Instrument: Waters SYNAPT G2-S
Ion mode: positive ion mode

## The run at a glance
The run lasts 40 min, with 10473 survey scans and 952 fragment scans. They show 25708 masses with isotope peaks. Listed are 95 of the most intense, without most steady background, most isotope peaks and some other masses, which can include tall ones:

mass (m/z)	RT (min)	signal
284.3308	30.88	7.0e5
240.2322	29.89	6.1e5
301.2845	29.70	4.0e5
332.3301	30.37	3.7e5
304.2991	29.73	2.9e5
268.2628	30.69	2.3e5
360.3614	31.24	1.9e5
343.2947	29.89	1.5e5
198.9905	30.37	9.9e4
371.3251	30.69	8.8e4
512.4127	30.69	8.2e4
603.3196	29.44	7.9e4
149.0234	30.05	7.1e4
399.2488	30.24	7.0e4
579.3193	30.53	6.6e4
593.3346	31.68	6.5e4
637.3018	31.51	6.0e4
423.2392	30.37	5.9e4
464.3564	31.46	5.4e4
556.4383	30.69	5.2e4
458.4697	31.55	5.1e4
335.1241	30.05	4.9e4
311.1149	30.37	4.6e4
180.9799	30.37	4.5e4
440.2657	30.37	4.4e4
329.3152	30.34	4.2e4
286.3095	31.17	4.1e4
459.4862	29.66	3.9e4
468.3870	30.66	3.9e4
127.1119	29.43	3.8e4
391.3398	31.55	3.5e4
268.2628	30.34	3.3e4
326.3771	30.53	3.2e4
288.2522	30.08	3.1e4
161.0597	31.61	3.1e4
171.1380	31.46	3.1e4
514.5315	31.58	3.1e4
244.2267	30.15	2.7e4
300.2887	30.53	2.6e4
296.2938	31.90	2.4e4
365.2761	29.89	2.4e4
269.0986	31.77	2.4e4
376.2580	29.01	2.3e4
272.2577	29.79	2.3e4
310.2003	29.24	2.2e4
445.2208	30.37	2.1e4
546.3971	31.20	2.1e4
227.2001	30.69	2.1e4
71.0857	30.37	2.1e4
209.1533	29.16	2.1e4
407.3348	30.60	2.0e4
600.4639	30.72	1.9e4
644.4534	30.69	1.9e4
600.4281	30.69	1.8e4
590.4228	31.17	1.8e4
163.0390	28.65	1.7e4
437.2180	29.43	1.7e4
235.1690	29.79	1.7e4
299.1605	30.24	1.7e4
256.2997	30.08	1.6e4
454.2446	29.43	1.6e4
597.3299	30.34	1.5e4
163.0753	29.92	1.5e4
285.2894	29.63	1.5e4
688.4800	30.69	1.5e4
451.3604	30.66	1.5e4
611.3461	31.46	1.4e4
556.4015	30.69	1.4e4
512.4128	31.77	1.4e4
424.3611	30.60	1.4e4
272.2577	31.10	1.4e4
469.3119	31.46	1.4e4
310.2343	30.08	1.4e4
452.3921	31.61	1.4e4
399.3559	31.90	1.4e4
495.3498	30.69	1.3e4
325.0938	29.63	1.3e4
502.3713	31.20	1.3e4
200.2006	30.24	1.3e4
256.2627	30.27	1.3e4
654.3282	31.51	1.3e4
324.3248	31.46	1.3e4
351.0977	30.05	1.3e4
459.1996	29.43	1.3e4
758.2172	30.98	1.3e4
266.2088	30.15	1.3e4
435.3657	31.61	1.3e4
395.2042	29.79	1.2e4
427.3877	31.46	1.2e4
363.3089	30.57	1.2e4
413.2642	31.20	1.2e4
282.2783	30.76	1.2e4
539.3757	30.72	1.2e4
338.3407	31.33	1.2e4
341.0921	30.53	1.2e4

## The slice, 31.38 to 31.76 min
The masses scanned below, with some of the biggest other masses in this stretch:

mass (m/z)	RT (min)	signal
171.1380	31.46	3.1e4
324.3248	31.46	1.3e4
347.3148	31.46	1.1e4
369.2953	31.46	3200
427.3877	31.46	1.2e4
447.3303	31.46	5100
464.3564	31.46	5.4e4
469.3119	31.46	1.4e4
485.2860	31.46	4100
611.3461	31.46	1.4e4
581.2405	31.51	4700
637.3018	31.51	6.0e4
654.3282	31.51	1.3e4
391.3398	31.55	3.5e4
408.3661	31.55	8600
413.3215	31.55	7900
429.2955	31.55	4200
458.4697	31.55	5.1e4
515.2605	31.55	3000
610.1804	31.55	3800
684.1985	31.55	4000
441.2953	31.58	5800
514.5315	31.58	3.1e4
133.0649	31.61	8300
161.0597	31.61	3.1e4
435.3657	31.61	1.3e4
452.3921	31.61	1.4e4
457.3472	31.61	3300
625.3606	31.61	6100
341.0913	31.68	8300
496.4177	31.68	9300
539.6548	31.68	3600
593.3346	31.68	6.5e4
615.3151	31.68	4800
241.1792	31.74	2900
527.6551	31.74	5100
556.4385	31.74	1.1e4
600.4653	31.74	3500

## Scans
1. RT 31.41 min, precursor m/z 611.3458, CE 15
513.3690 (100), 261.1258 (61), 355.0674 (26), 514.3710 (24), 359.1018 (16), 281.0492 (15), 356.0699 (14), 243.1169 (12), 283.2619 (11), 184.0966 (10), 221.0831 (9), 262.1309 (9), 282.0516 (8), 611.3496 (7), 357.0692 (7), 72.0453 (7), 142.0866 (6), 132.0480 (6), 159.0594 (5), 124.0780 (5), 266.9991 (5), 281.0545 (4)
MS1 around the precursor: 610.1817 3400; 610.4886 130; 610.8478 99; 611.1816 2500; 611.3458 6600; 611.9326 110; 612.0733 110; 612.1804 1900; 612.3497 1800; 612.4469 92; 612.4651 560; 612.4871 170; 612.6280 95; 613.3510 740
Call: Neutral losses: H3PO4 to 513.3690. Small ions: 72.0453 C3H6NO+. No confident formula. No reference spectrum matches.

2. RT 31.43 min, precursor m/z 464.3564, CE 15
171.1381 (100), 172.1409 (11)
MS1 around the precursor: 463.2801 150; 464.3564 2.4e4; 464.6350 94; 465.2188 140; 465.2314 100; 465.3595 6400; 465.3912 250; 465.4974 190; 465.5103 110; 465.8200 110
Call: [M+NH4]+ of C24H46O7, probably Tetraethylene glycol di(2-ethylhexanoate), CCCCC(CC)C(=O)OCCOCCOCCOCCOC(=O)C(CC)CCCC. (p = 0.74).
Chance of each structure for C24H46O7 [M+NH4]+:
  Tetraethylene glycol di(2-ethylhexanoate), CCCCC(CC)C(=O)OCCOCCOCCOCCOC(=O)C(CC)CCCC (74%)
  not listed (26%)
Peak formulas, by exact mass:
  171.1381: C10H19O2+

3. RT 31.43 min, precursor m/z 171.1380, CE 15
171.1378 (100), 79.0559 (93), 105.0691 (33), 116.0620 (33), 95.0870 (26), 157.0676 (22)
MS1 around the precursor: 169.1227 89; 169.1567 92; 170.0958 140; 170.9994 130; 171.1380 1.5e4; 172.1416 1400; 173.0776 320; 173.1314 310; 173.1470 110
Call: Comes out with scan 2, which has this ion among its fragments, so it may be a piece formed before the scan. Without that clue: Ion formula probably C10H19O2+. Possibly formed in the source.

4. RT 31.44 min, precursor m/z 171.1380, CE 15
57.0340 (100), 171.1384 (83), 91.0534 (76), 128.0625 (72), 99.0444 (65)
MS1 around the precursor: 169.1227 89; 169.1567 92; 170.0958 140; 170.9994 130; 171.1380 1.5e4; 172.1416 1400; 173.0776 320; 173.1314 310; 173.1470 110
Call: Elutes with scan 2, whose fragments include this mass, so it may be a piece formed before the scan. Going by this scan only: The ion is C10H19O2+. Possibly formed in the source. (p = 0.96).
Peak formulas, by exact mass:
  171.1384: precursor
  99.0444: C5H7O2+ (loss of C5H12)
  91.0534: C7H7+
  57.0340: C3H5O+ (loss of C7H14O)

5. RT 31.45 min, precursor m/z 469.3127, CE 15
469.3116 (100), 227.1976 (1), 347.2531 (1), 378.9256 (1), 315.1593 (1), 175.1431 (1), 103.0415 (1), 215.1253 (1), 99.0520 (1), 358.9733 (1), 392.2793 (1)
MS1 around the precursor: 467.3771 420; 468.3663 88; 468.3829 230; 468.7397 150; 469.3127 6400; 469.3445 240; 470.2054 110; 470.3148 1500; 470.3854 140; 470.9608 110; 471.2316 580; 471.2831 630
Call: Appears at about the same time as scan 2, and the two masses fit one molecule, C24H46O7, as [M+NH4]+ there and [M+Na]+ here. So this ion is probably C24H46NaO7+.
Peak formulas, by exact mass:
  469.3116: precursor
  227.1976: C14H27O2+

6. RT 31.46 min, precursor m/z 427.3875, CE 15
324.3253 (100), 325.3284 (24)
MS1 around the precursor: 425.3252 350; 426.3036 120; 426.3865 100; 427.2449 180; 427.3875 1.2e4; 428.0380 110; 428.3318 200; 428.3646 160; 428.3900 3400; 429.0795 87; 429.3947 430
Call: Tentatively carboxymethyl-dimethyl-[3-(octadecanoylamino)propyl]azanium, CCCCCCCCCCCCCCCCCC(=O)NCCC[N+](C)(C)CC(=O)[O-] or a related isomer (C25H50N2O3, [M+H]+). (p = 0.69).
Peak formulas, by exact mass:
  324.3253: C21H42NO+ (loss of C4H9NO2)

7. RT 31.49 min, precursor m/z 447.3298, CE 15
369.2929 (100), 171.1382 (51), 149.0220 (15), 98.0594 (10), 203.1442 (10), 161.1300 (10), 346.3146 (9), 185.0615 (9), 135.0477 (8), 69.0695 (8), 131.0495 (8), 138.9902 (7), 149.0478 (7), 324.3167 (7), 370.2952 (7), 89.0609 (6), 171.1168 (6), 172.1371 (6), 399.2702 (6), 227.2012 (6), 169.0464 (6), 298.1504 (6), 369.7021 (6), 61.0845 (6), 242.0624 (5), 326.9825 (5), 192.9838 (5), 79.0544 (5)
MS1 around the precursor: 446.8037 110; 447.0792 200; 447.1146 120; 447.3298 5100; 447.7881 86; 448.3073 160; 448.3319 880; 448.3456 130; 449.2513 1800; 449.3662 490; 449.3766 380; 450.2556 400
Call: The ion is C24H47O7+. This ion alone may not settle the call. Some main peaks are unassigned, so the spectrum may be mixed.

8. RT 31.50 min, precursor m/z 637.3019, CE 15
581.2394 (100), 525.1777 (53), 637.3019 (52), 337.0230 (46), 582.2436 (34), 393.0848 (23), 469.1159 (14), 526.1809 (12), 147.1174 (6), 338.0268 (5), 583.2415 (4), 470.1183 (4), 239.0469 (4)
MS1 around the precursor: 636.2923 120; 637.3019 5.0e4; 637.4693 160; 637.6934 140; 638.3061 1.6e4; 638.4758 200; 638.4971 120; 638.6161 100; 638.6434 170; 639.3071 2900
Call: Ion formula probably C33H51O8P2+. (p = 0.58).
Peak formulas, by exact mass:
  637.3019: precursor
  581.2394: C29H43O8P2+ (loss of C4H8)
  525.1777: C25H35O8P2+ (loss of C8H16)
  469.1159: C21H27O8P2+ (loss of C12H24)
  393.0848: C15H23O8P2+
  147.1174: C11H15+

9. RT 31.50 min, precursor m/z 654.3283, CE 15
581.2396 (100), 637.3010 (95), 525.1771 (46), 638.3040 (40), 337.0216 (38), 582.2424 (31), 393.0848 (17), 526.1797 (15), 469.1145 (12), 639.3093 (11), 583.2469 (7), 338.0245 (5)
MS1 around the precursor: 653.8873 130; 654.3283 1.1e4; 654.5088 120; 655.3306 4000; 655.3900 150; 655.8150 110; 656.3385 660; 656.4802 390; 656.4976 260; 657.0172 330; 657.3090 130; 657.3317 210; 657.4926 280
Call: Ion formula probably C33H54NO8P2+. A better scan would help confirm this. (p = 0.78).
Peak formulas, by exact mass:
  637.3010: C33H51O8P2+ (loss of NH3)
  581.2396: C29H43O8P2+ (loss of C4H11N)
  525.1771: C25H35O8P2+ (loss of C8H19N)
  469.1145: C21H27O8P2+ (loss of C12H27N)
  393.0848: C15H23O8P2+

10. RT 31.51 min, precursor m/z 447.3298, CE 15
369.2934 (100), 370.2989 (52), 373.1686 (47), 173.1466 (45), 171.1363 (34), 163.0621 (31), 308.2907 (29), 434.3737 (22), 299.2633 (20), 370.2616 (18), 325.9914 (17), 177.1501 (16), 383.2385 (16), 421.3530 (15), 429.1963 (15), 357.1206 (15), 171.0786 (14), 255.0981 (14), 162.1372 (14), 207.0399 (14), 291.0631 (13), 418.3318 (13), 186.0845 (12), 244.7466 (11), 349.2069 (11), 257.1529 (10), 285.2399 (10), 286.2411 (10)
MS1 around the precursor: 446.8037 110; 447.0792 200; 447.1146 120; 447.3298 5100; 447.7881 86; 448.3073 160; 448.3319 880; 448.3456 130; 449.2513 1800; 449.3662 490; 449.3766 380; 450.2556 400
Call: Ion formula probably C24H47O7+. This ion alone may not settle the call. Some main peaks are unassigned, so the spectrum may be mixed.

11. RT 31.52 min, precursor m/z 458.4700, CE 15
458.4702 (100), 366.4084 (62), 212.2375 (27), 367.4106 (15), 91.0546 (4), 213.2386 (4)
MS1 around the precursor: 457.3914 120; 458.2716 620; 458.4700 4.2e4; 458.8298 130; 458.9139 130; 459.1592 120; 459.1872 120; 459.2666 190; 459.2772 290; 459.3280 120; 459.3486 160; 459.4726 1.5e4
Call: Likely benzyl-didodecyl-methylazanium, CCCCCCCCCCCC[N+](C)(CCCCCCCCCCCC)Cc1ccccc1 or a close isomer (C32H60N, [M]+). (p = 0.76). Likely class: Benzene and substituted derivatives.
Peak formulas, by exact mass:
  458.4702: precursor
  366.4084: C25H52N+ (loss of C7H8)
  212.2375: C14H30N+
  91.0546: C7H7+

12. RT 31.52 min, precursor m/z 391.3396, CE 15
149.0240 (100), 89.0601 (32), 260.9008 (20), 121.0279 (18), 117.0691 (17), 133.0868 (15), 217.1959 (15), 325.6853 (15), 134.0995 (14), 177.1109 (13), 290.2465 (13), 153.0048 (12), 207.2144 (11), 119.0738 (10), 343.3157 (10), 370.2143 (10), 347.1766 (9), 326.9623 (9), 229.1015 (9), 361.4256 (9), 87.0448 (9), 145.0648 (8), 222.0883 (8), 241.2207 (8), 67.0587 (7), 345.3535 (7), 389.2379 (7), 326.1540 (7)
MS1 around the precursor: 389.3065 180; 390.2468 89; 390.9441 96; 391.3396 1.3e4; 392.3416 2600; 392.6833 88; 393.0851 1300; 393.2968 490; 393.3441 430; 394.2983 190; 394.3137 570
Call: Ion formula probably C22H47O5+. This spectrum alone may not be enough to confirm it.

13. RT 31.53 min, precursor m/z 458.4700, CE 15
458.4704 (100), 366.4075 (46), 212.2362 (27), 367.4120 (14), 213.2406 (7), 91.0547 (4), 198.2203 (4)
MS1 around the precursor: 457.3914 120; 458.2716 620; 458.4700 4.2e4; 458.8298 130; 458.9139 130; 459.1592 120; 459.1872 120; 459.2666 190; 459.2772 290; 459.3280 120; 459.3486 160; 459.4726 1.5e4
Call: Likely benzyl-didodecyl-methylazanium, CCCCCCCCCCCC[N+](C)(CCCCCCCCCCCC)Cc1ccccc1 or a close isomer (C32H60N, [M]+). (p = 0.76). Likely class: Benzene and substituted derivatives.
Peak formulas, by exact mass:
  458.4704: precursor
  366.4075: C25H52N+ (loss of C7H8)
  212.2362: C14H30N+
  198.2203: C13H28N+
  91.0547: C7H7+

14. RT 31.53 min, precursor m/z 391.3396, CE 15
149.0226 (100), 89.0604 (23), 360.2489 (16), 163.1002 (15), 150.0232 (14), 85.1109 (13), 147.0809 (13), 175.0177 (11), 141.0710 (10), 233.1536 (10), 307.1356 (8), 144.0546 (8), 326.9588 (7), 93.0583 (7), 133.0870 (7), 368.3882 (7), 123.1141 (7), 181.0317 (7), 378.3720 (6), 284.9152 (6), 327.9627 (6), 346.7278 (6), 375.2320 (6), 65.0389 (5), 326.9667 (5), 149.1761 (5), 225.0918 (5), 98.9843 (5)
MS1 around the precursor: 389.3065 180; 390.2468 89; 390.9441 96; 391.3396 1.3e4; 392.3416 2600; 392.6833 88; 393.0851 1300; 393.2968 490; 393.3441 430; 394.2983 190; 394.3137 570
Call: Ion formula probably C22H47O5+. This spectrum alone may not be enough to confirm it.

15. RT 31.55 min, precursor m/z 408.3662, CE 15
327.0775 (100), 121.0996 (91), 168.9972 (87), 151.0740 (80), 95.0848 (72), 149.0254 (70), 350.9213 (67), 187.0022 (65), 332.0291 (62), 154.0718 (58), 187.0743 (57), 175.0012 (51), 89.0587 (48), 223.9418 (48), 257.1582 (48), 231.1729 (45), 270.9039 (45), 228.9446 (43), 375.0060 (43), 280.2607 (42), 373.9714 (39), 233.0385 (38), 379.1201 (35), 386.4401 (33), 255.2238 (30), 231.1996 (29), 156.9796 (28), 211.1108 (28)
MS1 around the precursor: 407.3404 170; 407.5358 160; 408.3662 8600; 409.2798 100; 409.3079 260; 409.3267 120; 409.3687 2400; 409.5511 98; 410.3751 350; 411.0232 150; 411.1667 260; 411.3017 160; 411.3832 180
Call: Comes out with scan 12, and together they fit one molecule, C22H46O5, as [M+H]+ there and [M+NH4]+ here. Without that clue: Small ions: 89.0587 C4H9O2+. Often a marker: 89.0587 (polyethylene glycol unit); isomers are possible. No confident formula. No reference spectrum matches.

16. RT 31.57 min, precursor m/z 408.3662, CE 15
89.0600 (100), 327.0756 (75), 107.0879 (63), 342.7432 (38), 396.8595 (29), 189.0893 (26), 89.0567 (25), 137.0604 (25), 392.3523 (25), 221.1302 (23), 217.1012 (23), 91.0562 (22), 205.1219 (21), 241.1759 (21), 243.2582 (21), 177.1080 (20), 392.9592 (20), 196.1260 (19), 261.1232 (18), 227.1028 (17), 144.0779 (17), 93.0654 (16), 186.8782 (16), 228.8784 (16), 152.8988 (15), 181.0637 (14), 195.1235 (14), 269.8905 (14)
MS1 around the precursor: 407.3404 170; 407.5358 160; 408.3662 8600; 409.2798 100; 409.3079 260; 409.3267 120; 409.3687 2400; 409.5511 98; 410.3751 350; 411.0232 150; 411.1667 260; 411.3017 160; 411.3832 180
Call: Comes out with scan 12, and the two masses fit one molecule, C22H46O5, as [M+H]+ there and [M+NH4]+ here. That would make the ion C22H50NO5+.

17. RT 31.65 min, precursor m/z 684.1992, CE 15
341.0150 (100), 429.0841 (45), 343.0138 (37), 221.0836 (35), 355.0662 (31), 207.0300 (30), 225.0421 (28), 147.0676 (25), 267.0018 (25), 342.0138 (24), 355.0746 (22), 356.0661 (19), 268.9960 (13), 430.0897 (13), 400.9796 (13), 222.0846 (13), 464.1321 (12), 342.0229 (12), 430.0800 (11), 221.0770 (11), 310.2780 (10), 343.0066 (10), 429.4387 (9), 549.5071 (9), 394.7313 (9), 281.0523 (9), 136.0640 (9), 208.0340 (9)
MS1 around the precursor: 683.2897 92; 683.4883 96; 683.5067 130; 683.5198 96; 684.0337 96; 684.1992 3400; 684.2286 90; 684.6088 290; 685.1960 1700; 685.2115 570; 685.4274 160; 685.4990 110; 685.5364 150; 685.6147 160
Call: Reads as siloxane background ion. (p = 0.95)

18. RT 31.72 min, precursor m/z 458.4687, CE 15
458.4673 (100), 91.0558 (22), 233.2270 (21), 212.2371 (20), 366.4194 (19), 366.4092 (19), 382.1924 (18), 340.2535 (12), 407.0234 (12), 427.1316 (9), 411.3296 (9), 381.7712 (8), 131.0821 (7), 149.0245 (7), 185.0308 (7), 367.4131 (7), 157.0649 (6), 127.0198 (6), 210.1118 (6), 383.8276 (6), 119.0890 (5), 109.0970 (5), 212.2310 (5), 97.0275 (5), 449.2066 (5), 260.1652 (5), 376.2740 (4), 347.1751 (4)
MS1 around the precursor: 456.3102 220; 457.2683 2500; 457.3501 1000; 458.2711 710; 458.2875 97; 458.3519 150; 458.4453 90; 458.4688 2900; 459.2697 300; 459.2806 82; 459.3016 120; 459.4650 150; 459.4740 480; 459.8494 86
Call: Ion formula probably C32H60N+. A better scan would help confirm this.

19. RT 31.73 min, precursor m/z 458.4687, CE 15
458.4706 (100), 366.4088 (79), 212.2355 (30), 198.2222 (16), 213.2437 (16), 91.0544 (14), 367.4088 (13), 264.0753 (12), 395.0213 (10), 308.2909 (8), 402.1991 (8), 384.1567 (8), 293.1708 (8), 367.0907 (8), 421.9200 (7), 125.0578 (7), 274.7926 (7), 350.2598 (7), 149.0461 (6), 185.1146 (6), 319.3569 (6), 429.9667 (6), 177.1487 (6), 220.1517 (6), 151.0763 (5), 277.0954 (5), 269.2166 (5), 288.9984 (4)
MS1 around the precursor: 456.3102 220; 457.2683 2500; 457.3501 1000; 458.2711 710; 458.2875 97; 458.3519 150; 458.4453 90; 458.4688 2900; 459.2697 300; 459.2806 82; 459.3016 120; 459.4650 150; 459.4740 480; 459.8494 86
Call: Ion C32H60N+, likely [M]+ of C32H60N; structure open. (p = 0.74).
Chance of each structure for C32H60N [M]+:
  benzyl-didodecyl-methylazanium, CCCCCCCCCCCC[N+](C)(CCCCCCCCCCCC)Cc1ccccc1 (38%)
  benzyl-dimethyl-tricosylazanium, CCCCCCCCCCCCCCCCCCCCCCC[N+](C)(C)Cc1ccccc1 (14%)
  not listed (48%)
Peak formulas, by exact mass:
  458.4706: precursor
  366.4088: C25H52N+ (loss of C7H8)
  212.2355: C14H30N+
  198.2222: C13H28N+
  91.0544: C7H7+

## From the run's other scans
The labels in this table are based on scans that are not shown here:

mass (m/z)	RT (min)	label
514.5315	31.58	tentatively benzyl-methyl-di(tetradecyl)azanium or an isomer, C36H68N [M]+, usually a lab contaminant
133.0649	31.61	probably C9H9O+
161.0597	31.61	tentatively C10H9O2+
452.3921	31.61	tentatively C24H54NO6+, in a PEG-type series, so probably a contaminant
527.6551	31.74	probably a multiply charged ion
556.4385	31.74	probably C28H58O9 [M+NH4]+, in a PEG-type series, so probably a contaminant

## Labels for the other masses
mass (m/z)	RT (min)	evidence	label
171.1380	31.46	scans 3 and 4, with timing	C10H19O2+, probably an in-source fragment of the molecule that gives 464.3564 (likely Tetraethylene glycol di(2-ethylhexanoate)), usually a lab contaminant
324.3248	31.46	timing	probably an in-source fragment of the molecule that gives 427.3877 (C25H50N2O3), usually a lab contaminant
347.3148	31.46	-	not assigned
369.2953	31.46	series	probably a PEG-type polymer or detergent, in a series with steps of C2H4O
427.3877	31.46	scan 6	tentatively carboxymethyl-dimethyl-[3-(octadecanoylamino)propyl]azanium or an isomer, C25H50N2O3 [M+H]+, usually a lab contaminant
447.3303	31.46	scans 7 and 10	probably C24H47O7+ (the spectrum may be mixed)
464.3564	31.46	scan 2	likely Tetraethylene glycol di(2-ethylhexanoate), C24H46O7 [M+NH4]+, usually a lab contaminant
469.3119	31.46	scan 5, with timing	probably [M+Na]+ of the molecule that gives 464.3564 (likely Tetraethylene glycol di(2-ethylhexanoate)), usually a lab contaminant
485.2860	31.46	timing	probably [M+K]+ of the molecule that gives 464.3564 (likely Tetraethylene glycol di(2-ethylhexanoate)), usually a lab contaminant
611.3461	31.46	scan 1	not assigned
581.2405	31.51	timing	probably an in-source fragment of the molecule that gives 637.3018 (tentatively C33H51O8P2+)
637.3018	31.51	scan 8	tentatively C33H51O8P2+
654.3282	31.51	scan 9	tentatively C33H54NO8P2+
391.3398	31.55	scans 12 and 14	tentatively C22H47O5+, which with 413.3215, 408.3661 and 429.2955 fits [M+H]+ of C22H46O5
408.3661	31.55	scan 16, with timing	probably [M+NH4]+ of the molecule that gives 391.3398 (tentatively C22H46O5)
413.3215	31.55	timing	probably [M+Na]+ of the molecule that gives 391.3398 (tentatively C22H46O5)
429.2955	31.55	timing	probably [M+K]+ of the molecule that gives 391.3398 (tentatively C22H46O5)
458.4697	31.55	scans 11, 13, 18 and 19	likely benzyl-didodecyl-methylazanium or an isomer, C32H60N [M]+, usually a lab contaminant
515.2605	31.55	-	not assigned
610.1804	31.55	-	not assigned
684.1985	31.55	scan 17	probably a siloxane background ion
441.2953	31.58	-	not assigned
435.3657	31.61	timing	probably [M+H]+ of the molecule that gives 452.3921 (tentatively C24H50O6), in a PEG-type series, so probably a contaminant
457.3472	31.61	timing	probably [M+Na]+ of the molecule that gives 452.3921 (tentatively C24H50O6), in a PEG-type series, so probably a contaminant
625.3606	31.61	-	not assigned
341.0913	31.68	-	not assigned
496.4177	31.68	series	probably a PEG-type polymer or detergent, in a series with steps of C2H4O
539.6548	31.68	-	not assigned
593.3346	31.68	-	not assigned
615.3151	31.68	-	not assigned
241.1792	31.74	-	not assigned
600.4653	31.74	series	probably a PEG-type polymer or detergent, in a series with steps of C2H4O

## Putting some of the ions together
- At 31.46 min, 4 masses probably come from one molecule, likely Tetraethylene glycol di(2-ethylhexanoate) (C24H46O7), usually a lab contaminant: 464.3564 [M+NH4]+, 469.3119 [M+Na]+, 485.2860 [M+K]+ and 171.1380 fragment.
- At 31.46 min, 2 masses probably come from one molecule, tentatively carboxymethyl-dimethyl-[3-(octadecanoylamino)propyl]azanium or an isomer (C25H50N2O3), usually a lab contaminant: 427.3877 [M+H]+ and 324.3248 fragment.
- At 31.55 min, 4 masses probably come from one molecule, C22H46O5: 391.3398 [M+H]+, 413.3215 [M+Na]+, 408.3661 [M+NH4]+ and 429.2955 [M+K]+.
- At 31.61 min, 3 masses probably come from one molecule, C24H50O6, in a PEG-type series, so probably a contaminant: 452.3921 [M+NH4]+, 435.3657 [M+H]+ and 457.3472 [M+Na]+.